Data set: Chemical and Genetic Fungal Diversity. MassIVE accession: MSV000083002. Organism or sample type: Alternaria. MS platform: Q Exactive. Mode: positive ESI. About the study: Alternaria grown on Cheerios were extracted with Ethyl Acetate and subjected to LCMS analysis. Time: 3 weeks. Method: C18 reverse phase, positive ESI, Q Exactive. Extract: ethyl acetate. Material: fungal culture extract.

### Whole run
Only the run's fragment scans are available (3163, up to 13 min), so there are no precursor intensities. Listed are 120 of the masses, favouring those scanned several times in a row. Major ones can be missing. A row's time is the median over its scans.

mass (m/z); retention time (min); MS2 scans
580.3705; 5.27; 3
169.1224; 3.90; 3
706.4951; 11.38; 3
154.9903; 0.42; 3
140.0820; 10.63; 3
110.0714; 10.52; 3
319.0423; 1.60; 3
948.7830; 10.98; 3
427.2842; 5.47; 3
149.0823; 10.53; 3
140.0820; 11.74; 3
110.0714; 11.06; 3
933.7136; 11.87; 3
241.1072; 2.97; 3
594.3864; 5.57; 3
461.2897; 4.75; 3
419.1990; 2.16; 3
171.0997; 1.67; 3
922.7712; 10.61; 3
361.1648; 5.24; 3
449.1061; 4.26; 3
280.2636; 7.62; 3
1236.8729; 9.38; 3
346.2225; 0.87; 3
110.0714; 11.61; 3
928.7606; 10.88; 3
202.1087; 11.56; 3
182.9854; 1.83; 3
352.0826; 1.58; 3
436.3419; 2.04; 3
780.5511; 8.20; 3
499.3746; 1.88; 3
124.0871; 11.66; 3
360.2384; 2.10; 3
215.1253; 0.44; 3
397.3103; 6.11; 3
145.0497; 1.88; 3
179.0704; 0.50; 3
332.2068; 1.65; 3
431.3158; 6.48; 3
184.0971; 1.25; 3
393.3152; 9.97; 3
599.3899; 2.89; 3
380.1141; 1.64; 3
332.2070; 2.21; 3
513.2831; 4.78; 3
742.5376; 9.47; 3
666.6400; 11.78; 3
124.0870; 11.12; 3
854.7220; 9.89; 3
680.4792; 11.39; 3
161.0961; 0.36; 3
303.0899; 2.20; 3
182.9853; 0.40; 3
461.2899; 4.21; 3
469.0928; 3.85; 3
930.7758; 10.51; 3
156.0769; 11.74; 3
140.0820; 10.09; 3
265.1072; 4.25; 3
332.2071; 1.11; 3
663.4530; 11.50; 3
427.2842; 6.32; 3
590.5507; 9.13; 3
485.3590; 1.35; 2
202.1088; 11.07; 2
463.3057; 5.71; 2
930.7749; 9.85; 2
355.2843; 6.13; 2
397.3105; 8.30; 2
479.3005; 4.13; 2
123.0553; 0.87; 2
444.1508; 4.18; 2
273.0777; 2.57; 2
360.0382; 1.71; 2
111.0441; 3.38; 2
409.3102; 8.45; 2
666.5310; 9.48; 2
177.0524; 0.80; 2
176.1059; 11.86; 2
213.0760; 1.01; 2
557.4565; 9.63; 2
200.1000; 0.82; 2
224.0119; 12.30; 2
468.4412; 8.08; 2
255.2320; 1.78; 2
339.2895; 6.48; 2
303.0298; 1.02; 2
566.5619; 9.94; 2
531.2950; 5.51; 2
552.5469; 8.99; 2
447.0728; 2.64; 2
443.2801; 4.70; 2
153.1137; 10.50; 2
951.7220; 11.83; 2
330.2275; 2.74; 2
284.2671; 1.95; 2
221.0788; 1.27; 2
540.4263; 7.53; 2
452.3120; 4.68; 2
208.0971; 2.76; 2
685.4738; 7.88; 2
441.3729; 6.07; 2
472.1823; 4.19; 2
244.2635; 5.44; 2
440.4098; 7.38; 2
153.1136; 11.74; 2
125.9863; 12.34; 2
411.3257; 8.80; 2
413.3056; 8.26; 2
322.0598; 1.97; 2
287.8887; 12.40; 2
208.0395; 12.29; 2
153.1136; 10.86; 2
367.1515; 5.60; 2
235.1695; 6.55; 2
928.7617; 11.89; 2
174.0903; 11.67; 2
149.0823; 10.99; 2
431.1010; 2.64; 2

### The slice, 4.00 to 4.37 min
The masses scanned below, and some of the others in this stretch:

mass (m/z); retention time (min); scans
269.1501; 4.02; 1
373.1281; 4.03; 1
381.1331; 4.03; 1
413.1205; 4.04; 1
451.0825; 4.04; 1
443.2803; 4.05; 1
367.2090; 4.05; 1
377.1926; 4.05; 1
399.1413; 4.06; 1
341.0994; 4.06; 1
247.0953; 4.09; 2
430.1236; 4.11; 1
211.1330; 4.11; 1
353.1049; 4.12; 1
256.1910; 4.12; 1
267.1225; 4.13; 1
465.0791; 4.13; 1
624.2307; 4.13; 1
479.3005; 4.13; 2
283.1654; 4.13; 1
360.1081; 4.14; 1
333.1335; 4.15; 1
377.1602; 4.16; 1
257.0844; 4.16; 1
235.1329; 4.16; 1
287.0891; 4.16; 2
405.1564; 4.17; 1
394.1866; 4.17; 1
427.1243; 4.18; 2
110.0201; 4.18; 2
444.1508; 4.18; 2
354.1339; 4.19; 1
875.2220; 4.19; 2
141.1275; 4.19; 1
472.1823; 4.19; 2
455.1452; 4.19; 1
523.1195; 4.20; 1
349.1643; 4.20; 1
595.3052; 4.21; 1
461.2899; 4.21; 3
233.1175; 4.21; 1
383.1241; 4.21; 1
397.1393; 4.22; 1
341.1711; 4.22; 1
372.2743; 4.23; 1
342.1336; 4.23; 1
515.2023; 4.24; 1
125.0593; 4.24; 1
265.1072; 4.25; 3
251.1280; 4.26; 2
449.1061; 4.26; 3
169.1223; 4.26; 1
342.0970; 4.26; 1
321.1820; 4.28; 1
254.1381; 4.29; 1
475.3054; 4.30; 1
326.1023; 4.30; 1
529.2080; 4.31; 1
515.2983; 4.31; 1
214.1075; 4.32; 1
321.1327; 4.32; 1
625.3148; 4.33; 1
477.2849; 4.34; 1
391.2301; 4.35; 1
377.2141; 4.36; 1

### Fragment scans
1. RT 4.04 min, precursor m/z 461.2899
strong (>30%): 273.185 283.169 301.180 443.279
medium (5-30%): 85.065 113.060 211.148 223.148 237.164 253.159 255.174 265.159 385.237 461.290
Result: Composition C27H41O6+; not identified further. Confidence 1.00.
Assigned peaks:
  85.065 C5H9O+
  113.060 C6H9O2+
  211.148 C16H19+
  223.148 C17H19+
  237.164 C18H21+
  253.159 C18H21O+
  255.174 C18H23O+
  273.185 C18H25O2+
  283.169 C19H23O2+
  301.180 C19H25O3+
  385.237 C24H33O4+
  443.279 C27H39O5+
  461.290 precursor

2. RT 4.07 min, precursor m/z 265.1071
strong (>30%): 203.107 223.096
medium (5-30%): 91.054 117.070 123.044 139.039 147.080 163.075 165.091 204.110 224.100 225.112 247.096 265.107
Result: Composition C14H17O5+; not identified further. Confidence 0.93.
Assigned peaks:
  91.054 C7H7+
  117.070 C9H9+
  123.044 C7H7O2+
  139.039 C7H7O3+
  147.080 C10H11O+
  163.075 C10H11O2+
  165.091 C10H13O2+
  203.107 C13H15O2+
  223.096 C12H15O4+
  247.096 C14H15O4+
  265.107 precursor

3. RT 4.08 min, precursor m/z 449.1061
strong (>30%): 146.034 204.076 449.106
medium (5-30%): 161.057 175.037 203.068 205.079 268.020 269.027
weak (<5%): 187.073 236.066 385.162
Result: C20H26NaO6S2+; most likely C20H26O6S2 as [M+Na]+. No structure assigned. Confidence 0.73.
Assigned peaks:
  146.034 C7H7NaO2+•
  161.057 C8H10NaO2+
  175.037 C8H8NaO3+
  187.073 C10H12NaO2+
  203.068 C10H12NaO3+
  204.076 C10H13NaO3+•
  268.020 C10H13NaO3S2+•
  269.027 C10H14NaO3S2+
  449.106 precursor

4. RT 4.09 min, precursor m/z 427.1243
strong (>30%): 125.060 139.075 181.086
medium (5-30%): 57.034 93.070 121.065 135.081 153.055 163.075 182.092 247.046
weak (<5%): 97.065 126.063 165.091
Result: Elutes with scan 3, and together they fit one molecule, C20H26O6S2, as [M+Na]+ there and [M+H]+ here. That would make the ion C20H27O6S2+.
Assigned peaks:
  57.034 C3H5O+
  93.070 C7H9+
  97.065 C6H9O+
  121.065 C8H9O+
  125.060 C7H9O2+
  135.081 C9H11O+
  139.075 C8H11O2+
  153.055 C8H9O3+
  163.075 C10H11O2+
  181.086 C10H13O3+
  247.046 C10H15O3S2+

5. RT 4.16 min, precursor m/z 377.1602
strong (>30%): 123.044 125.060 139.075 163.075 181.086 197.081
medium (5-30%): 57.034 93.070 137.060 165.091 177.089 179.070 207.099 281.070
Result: Composition C20H25O7+; not identified further. Confidence 0.99.
Assigned peaks:
  57.034 C3H5O+
  93.070 C7H9+
  123.044 C7H7O2+
  125.060 C7H9O2+
  137.060 C8H9O2+
  139.075 C8H11O2+
  163.075 C10H11O2+
  165.091 C10H13O2+
  179.070 C10H11O3+
  181.086 C10H13O3+
  197.081 C10H13O4+

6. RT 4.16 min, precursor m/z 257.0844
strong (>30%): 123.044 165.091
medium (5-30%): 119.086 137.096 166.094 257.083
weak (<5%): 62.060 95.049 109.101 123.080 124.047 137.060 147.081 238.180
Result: Best ion formula, uncertain: C12H17O4S+. Confidence 0.65.
Assigned peaks:
  119.086 C9H11+
  123.044 C7H7O2+
  137.096 C9H13O+
  165.091 C10H13O2+
  257.083 precursor

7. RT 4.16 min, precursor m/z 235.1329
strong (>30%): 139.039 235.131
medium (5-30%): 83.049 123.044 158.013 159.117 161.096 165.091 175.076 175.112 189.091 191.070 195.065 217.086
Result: Tentative formulas, best first: C14H19O3+ 0.80. Assuming C14H19O3+: assigned ions: 191.070 C11H11O3+, 189.091 C12H13O2+, 175.112 C12H15O+, 175.076 C11H11O2+, 165.091 C10H13O2+, 161.096 C11H13O+, 159.117 C12H15+, 139.039 C7H7O3+, 123.044 C7H7O2+, 83.049 C5H7O+.

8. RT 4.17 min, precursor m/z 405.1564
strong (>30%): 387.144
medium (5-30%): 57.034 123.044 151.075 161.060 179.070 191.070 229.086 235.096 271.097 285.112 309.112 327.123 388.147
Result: By mass alone: 123.044 C7H7O2+, 57.034 C3H5O+.

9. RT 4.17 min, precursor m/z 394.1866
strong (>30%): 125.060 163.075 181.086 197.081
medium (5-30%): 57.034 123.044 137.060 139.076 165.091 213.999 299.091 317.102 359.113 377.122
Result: Composition C20H28NO7+; not identified further. Confidence 0.99.
Assigned peaks:
  57.034 C3H5O+
  123.044 C7H7O2+
  125.060 C7H9O2+
  137.060 C8H9O2+
  139.076 C8H11O2+
  163.075 C10H11O2+
  165.091 C10H13O2+
  181.086 C10H13O3+
  197.081 C10H13O4+
  213.999 C7H4NO7+
  299.091 C17H15O5+
  317.102 C17H17O6+

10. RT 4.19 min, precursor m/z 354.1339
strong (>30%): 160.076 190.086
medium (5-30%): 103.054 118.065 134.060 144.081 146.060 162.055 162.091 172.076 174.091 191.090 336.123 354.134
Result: Composition C20H20NO5+; not identified further. Confidence 0.99.
Assigned peaks:
  103.054 C8H7+
  118.065 C8H8N+
  134.060 C8H8NO+
  144.081 C10H10N+
  146.060 C9H8NO+
  160.076 C10H10NO+
  162.055 C9H8NO2+
  162.091 C10H12NO+
  172.076 C11H10NO+
  174.091 C11H12NO+
  190.086 C11H12NO2+
  336.123 C20H18NO4+
  354.134 precursor

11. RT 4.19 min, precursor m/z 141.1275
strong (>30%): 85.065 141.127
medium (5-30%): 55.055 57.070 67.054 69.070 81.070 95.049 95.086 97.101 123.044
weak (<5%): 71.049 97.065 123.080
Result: Composition C9H17O+; not identified further. Confidence 1.00.
Assigned peaks:
  55.055 C4H7+
  57.070 C4H9+
  67.054 C5H7+
  69.070 C5H9+
  71.049 C4H7O+
  81.070 C6H9+
  85.065 C5H9O+
  95.086 C7H11+
  97.065 C6H9O+
  97.101 C7H13+
  141.127 precursor

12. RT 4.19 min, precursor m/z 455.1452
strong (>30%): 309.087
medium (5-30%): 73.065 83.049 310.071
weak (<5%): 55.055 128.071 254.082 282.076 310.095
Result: Mass differences fit C6H10O4 to 309.087. Tentative formulas, best first: C23H23N2O8+ 0.72. If right, neutral C23H22N2O8, [M+H]+. Assuming C23H23N2O8+: peaks explained: 310.071 C17H12NO5+, 309.087 C17H13N2O4+, 83.049 C5H7O+, 73.065 C4H9O+, 55.055 C4H7+.

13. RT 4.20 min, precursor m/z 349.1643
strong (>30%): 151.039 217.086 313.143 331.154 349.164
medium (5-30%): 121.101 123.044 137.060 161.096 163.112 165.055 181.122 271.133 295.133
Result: C19H25O6+; most likely C19H24O6 as [M+H]+. No structure assigned. Confidence 0.79.
Assigned peaks:
  121.101 C9H13+
  123.044 C7H7O2+
  137.060 C8H9O2+
  151.039 C8H7O3+
  161.096 C11H13O+
  163.112 C11H15O+
  165.055 C9H9O3+
  181.122 C11H17O2+
  217.086 C13H13O3+
  271.133 C17H19O3+
  295.133 C19H19O3+
  313.143 C19H21O4+
  331.154 C19H23O5+
  349.164 precursor

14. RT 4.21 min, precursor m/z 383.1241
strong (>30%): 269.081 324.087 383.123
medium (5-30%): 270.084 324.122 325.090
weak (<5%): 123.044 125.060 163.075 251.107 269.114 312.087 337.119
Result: C20H19N2O6+ fits the precursor's mass; [M+H]+ of C20H18N2O6. Structure not assigned.
Assigned peaks:
  123.044 C7H7O2+
  269.081 C16H13O4+
  312.087 C17H14NO5+
  324.087 C18H14NO5+
  324.122 C19H18NO4+
  383.123 precursor

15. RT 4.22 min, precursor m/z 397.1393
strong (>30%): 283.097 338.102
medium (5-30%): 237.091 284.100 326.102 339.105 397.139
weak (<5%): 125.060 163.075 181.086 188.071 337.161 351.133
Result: Best ion formula, uncertain: C21H21N2O6+. Confidence 0.69.
Assigned peaks:
  237.091 C16H13O2+
  283.097 C17H15O4+
  326.102 C18H16NO5+
  338.102 C19H16NO5+
  351.133 C20H19N2O4+
  397.139 precursor

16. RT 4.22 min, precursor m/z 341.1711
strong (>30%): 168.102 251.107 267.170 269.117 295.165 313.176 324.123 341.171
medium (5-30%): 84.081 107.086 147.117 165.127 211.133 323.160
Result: C16H25N2O6+; most likely C16H24N2O6 as [M+H]+. No structure assigned. This scan alone may not settle the call. Confidence 0.71.
Assigned peaks:
  84.081 C5H10N+
  107.086 C8H11+
  147.117 C11H15+
  165.127 C11H17O+
  168.102 C9H14NO2+
  211.133 C12H19O3+
  267.170 C14H23N2O3+
  295.165 C15H23N2O4+
  313.176 C15H25N2O5+
  323.160 C16H23N2O5+
  341.171 precursor
Candidates for C16H24N2O6 [M+H]+, with the chance of each:
  Miridesap, O=C(O)C1CCCN1C(=O)CCCCC(=O)N1CCCC1C(=O)O (37%)
  CC(C)C1C(=O)N2CCCC2C2(O)OC(C(=O)O)(C(C)C)C(=O)N12 (6%)
  CCC(=C(C)C(=O)O)N(C=O)CCN(C=O)C(CC)=C(C)C(=O)O (5%)
  not listed (52%)

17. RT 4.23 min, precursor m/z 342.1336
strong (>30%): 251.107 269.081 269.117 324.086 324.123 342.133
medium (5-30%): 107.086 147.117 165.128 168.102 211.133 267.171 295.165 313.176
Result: C19H20NO5+; most likely C19H19NO5 as [M+H]+. No structure assigned. Confidence 0.71.
Assigned peaks:
  107.086 C8H11+
  147.117 C11H15+
  168.102 C9H14NO2+
  251.107 C17H15O2+
  269.081 C16H13O4+
  269.117 C17H17O3+
  324.123 C19H18NO4+
  342.133 precursor

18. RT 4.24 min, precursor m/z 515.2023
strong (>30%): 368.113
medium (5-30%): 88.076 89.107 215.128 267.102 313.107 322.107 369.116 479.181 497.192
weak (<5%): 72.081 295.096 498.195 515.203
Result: Best ion formula, uncertain: C26H31N2O9+. Confidence 0.53.
Assigned peaks:
  88.076 C4H10NO+
  89.107 C4H13N2+
  215.128 C11H19O4+
  267.102 C17H15O3+
  313.107 C18H17O5+
  322.107 C19H16NO4+
  368.113 C20H18NO6+
  479.181 C26H27N2O7+
  497.192 C26H29N2O8+
  515.203 precursor

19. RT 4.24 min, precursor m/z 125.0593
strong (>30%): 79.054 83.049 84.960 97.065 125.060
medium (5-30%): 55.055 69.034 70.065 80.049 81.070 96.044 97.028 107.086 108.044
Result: Mass differences fit CO to 97.065, C2H4 to 97.028, C2H2O to 83.049, CH2O2 to 79.054. By mass alone: 97.065 C6H9O+, 97.028 C5H5O2+, 96.044 C5H6NO+, 83.049 C5H7O+, 81.070 C6H9+, 80.049 C5H6N+, 79.054 C6H7+, 69.034 C4H5O+, 55.055 C4H7+.

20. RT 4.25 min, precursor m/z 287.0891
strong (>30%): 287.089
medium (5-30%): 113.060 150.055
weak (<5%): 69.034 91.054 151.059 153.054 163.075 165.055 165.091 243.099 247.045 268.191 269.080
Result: C14H16NaO5+; most likely C14H16O5 as [M+Na]+. No structure assigned. Confidence 0.82.
Assigned peaks:
  69.034 C4H5O+
  91.054 C7H7+
  113.060 C6H9O2+
  153.054 C8H9O3+
  163.075 C10H11O2+
  165.055 C9H9O3+
  165.091 C10H13O2+
  243.099 C13H16NaO3+
  287.089 precursor

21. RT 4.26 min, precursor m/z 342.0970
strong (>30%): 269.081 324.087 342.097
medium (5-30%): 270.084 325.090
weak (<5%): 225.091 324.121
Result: Best ion formula, uncertain: C18H16NO6+. Confidence 0.53.
Assigned peaks:
  269.081 C16H13O4+
  324.087 C18H14NO5+
  342.097 precursor

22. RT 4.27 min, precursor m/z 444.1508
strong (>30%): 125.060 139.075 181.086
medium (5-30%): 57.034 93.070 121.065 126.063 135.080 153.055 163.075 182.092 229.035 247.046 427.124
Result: Appears at about the same time as scan 3, and together they fit one molecule, C20H26O6S2, as [M+Na]+ there and [M+NH4]+ here. So this ion is probably C20H30NO6S2+.
Assigned peaks:
  57.034 C3H5O+
  93.070 C7H9+
  121.065 C8H9O+
  125.060 C7H9O2+
  135.080 C9H11O+
  139.075 C8H11O2+
  153.055 C8H9O3+
  163.075 C10H11O2+
  181.086 C10H13O3+
  229.035 C10H13O2S2+
  247.046 C10H15O3S2+
  427.124 C20H27O6S2+

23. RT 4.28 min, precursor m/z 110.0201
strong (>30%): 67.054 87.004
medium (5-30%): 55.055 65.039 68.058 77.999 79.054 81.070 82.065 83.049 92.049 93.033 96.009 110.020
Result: By mass alone: 65.039 C5H5+.

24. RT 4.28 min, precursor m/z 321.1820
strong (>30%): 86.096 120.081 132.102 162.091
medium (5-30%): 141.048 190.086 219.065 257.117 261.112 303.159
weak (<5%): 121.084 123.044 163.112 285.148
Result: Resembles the [M+H]+ spectrum of acetyl-phenylalanylvaline (CC(=O)NC(Cc1ccccc1)C(=O)NC(C(=O)O)C(C)C, m/z 307.1652); the precursor differs by +CH2. Formula C17H24N2O4, [M+H]+. Probably one more CH2 (methylated form or homolog); the site is not known. The scaffold is a hypothesis.
Assigned peaks:
  86.096 C5H12N+
  120.081 C8H10N+
  132.102 C6H14NO2+
  162.091 C10H12NO+
  190.086 C11H12NO2+

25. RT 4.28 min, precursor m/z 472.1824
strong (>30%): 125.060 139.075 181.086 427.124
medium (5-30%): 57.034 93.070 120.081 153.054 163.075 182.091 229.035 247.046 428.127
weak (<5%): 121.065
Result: Mass differences fit C2H7N to 427.124. By mass alone: 153.054 C8H9O3+, 125.060 C7H9O2+, 120.081 C8H10N+, 93.070 C7H9+, 57.034 C3H5O+. Tentative formulas, best first: C21H30NO11+ 0.40.

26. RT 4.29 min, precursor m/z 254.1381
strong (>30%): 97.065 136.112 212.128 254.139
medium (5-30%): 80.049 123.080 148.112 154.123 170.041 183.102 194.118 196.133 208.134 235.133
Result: C13H20NO4+; most likely C13H19NO4 as [M+H]+. No structure assigned. Confidence 0.86.
Assigned peaks:
  80.049 C5H6N+
  97.065 C6H9O+
  123.080 C8H11O+
  136.112 C9H14N+
  148.112 C10H14N+
  154.123 C9H16NO+
  183.102 C10H15O3+
  194.118 C11H16NO2+
  196.133 C11H18NO2+
  208.134 C12H18NO2+
  212.128 C11H18NO3+
  254.139 precursor

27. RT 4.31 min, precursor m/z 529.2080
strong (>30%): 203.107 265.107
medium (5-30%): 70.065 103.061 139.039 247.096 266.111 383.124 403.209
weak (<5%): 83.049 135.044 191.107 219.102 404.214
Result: Best ion formula, uncertain: C28H33O10+. This ion alone may not settle the call. Confidence 0.57.
Assigned peaks:
  83.049 C5H7O+
  139.039 C7H7O3+
  203.107 C13H15O2+
  247.096 C14H15O4+
  265.107 C14H17O5+

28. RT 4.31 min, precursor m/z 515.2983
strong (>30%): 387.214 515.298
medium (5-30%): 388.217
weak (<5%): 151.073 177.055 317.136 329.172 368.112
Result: C28H44NaO7+; most likely C28H44O7 as [M+Na]+. No structure assigned. Confidence 0.94.
Assigned peaks:
  317.136 C16H22NaO5+
  387.214 C21H32NaO5+
  515.298 precursor

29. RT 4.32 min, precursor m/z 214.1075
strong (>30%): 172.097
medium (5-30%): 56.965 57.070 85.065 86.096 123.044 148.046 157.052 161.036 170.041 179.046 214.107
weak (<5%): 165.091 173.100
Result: C10H16NO4+; most likely C10H15NO4 as [M+H]+. No structure assigned. Confidence 0.80.
Assigned peaks:
  57.070 C4H9+
  85.065 C5H9O+
  86.096 C5H12N+
  123.044 C7H7O2+
  172.097 C8H14NO3+
  214.107 precursor

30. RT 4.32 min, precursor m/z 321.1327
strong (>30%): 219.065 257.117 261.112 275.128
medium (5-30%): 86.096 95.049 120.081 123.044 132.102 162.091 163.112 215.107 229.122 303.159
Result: Mass differences fit CH2O2 to 275.128, C2H4O2 to 261.112, CH2O2 + H2O to 257.117. By mass alone: 163.112 C11H15O+, 132.102 C6H14NO2+, 123.044 C7H7O2+, 120.081 C8H10N+, 95.049 C6H7O+, 86.096 C5H12N+. Often a marker: 120.081 (phenylalanine immonium), 86.096 (leucine or isoleucine immonium); isomers are possible. Tentative formulas, best first: C12H22ClN4O4+ 0.11.

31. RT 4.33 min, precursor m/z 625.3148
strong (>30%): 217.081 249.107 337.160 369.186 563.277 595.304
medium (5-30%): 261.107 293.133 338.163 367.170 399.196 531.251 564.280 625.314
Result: Mass differences fit CH2O to 595.304.

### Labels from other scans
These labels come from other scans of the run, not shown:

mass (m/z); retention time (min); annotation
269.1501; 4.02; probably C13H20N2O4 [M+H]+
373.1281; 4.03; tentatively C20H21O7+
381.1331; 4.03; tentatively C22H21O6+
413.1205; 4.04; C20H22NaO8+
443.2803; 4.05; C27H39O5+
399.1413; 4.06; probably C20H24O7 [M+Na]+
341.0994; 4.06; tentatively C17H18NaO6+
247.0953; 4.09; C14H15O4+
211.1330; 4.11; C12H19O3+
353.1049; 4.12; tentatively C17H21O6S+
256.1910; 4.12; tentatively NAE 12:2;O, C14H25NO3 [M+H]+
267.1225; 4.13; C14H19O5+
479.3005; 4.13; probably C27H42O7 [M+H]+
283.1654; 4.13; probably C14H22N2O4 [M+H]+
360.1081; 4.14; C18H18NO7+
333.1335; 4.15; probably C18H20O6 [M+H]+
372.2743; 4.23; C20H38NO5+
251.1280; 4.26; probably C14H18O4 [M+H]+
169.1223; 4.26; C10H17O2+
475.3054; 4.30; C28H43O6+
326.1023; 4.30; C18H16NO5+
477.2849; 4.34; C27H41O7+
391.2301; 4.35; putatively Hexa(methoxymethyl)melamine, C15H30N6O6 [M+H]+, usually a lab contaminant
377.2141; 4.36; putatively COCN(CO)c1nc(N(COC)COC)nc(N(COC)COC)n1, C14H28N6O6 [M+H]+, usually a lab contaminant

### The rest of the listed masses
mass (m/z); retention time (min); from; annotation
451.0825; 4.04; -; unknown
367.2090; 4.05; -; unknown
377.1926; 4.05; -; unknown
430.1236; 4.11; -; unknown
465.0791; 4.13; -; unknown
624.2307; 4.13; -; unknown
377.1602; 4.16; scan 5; C20H25O7+
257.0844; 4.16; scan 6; tentatively C12H17O4S+
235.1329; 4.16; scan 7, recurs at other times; unknown (perhaps background, or a peak's tail)
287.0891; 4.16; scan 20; probably C14H16O5 [M+Na]+
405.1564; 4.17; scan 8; unknown
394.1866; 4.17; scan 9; C20H28NO7+
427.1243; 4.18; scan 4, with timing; probably [M+H]+ of the molecule that gives 449.1061 (C20H26O6S2)
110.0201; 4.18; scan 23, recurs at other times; unknown (perhaps background, or a peak's tail)
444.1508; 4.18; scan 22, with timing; probably [M+NH4]+ of the molecule that gives 449.1061 (C20H26O6S2)
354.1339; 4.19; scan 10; C20H20NO5+
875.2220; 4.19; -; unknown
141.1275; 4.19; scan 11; C9H17O+
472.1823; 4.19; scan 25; unknown
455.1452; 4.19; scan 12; unknown
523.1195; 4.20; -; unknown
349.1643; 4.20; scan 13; probably C19H24O6 [M+H]+
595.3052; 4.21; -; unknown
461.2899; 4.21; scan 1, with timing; probably [M+H-H2O]+ of the molecule that gives 479.3005 (C27H42O7)
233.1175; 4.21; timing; probably [M+H-H2O]+ of the molecule that gives 251.1280 (C14H18O4)
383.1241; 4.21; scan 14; probably C20H18N2O6 [M+H]+
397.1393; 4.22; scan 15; tentatively C21H21N2O6+
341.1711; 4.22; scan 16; probably C16H24N2O6 [M+H]+
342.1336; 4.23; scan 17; probably C19H19NO5 [M+H]+
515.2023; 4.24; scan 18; tentatively C26H31N2O9+
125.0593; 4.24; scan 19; unknown
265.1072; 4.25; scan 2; C14H17O5+
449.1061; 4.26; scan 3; probably C20H26O6S2 [M+Na]+
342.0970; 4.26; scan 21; tentatively C18H16NO6+
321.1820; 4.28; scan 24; probably C17H24N2O4 [M+H]+
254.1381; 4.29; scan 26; probably C13H19NO4 [M+H]+
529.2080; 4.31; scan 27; tentatively C28H33O10+
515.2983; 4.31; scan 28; probably C28H44O7 [M+Na]+
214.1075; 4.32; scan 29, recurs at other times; probably C10H15NO4 [M+H]+ (perhaps background, or a peak's tail)
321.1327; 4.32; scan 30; unknown
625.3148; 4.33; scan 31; unknown

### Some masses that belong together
- At 4.13 min, 2 masses probably come from one molecule, C27H42O7: 479.3005 [M+H]+ and 461.2899 [M+H-H2O]+.
- At 4.26 min, 2 masses probably come from one molecule, C14H18O4: 251.1280 [M+H]+ and 233.1175 [M+H-H2O]+.
- At 4.26 min, 3 masses probably come from one molecule, C20H26O6S2: 449.1061 [M+Na]+, 427.1243 [M+H]+ and 444.1508 [M+NH4]+.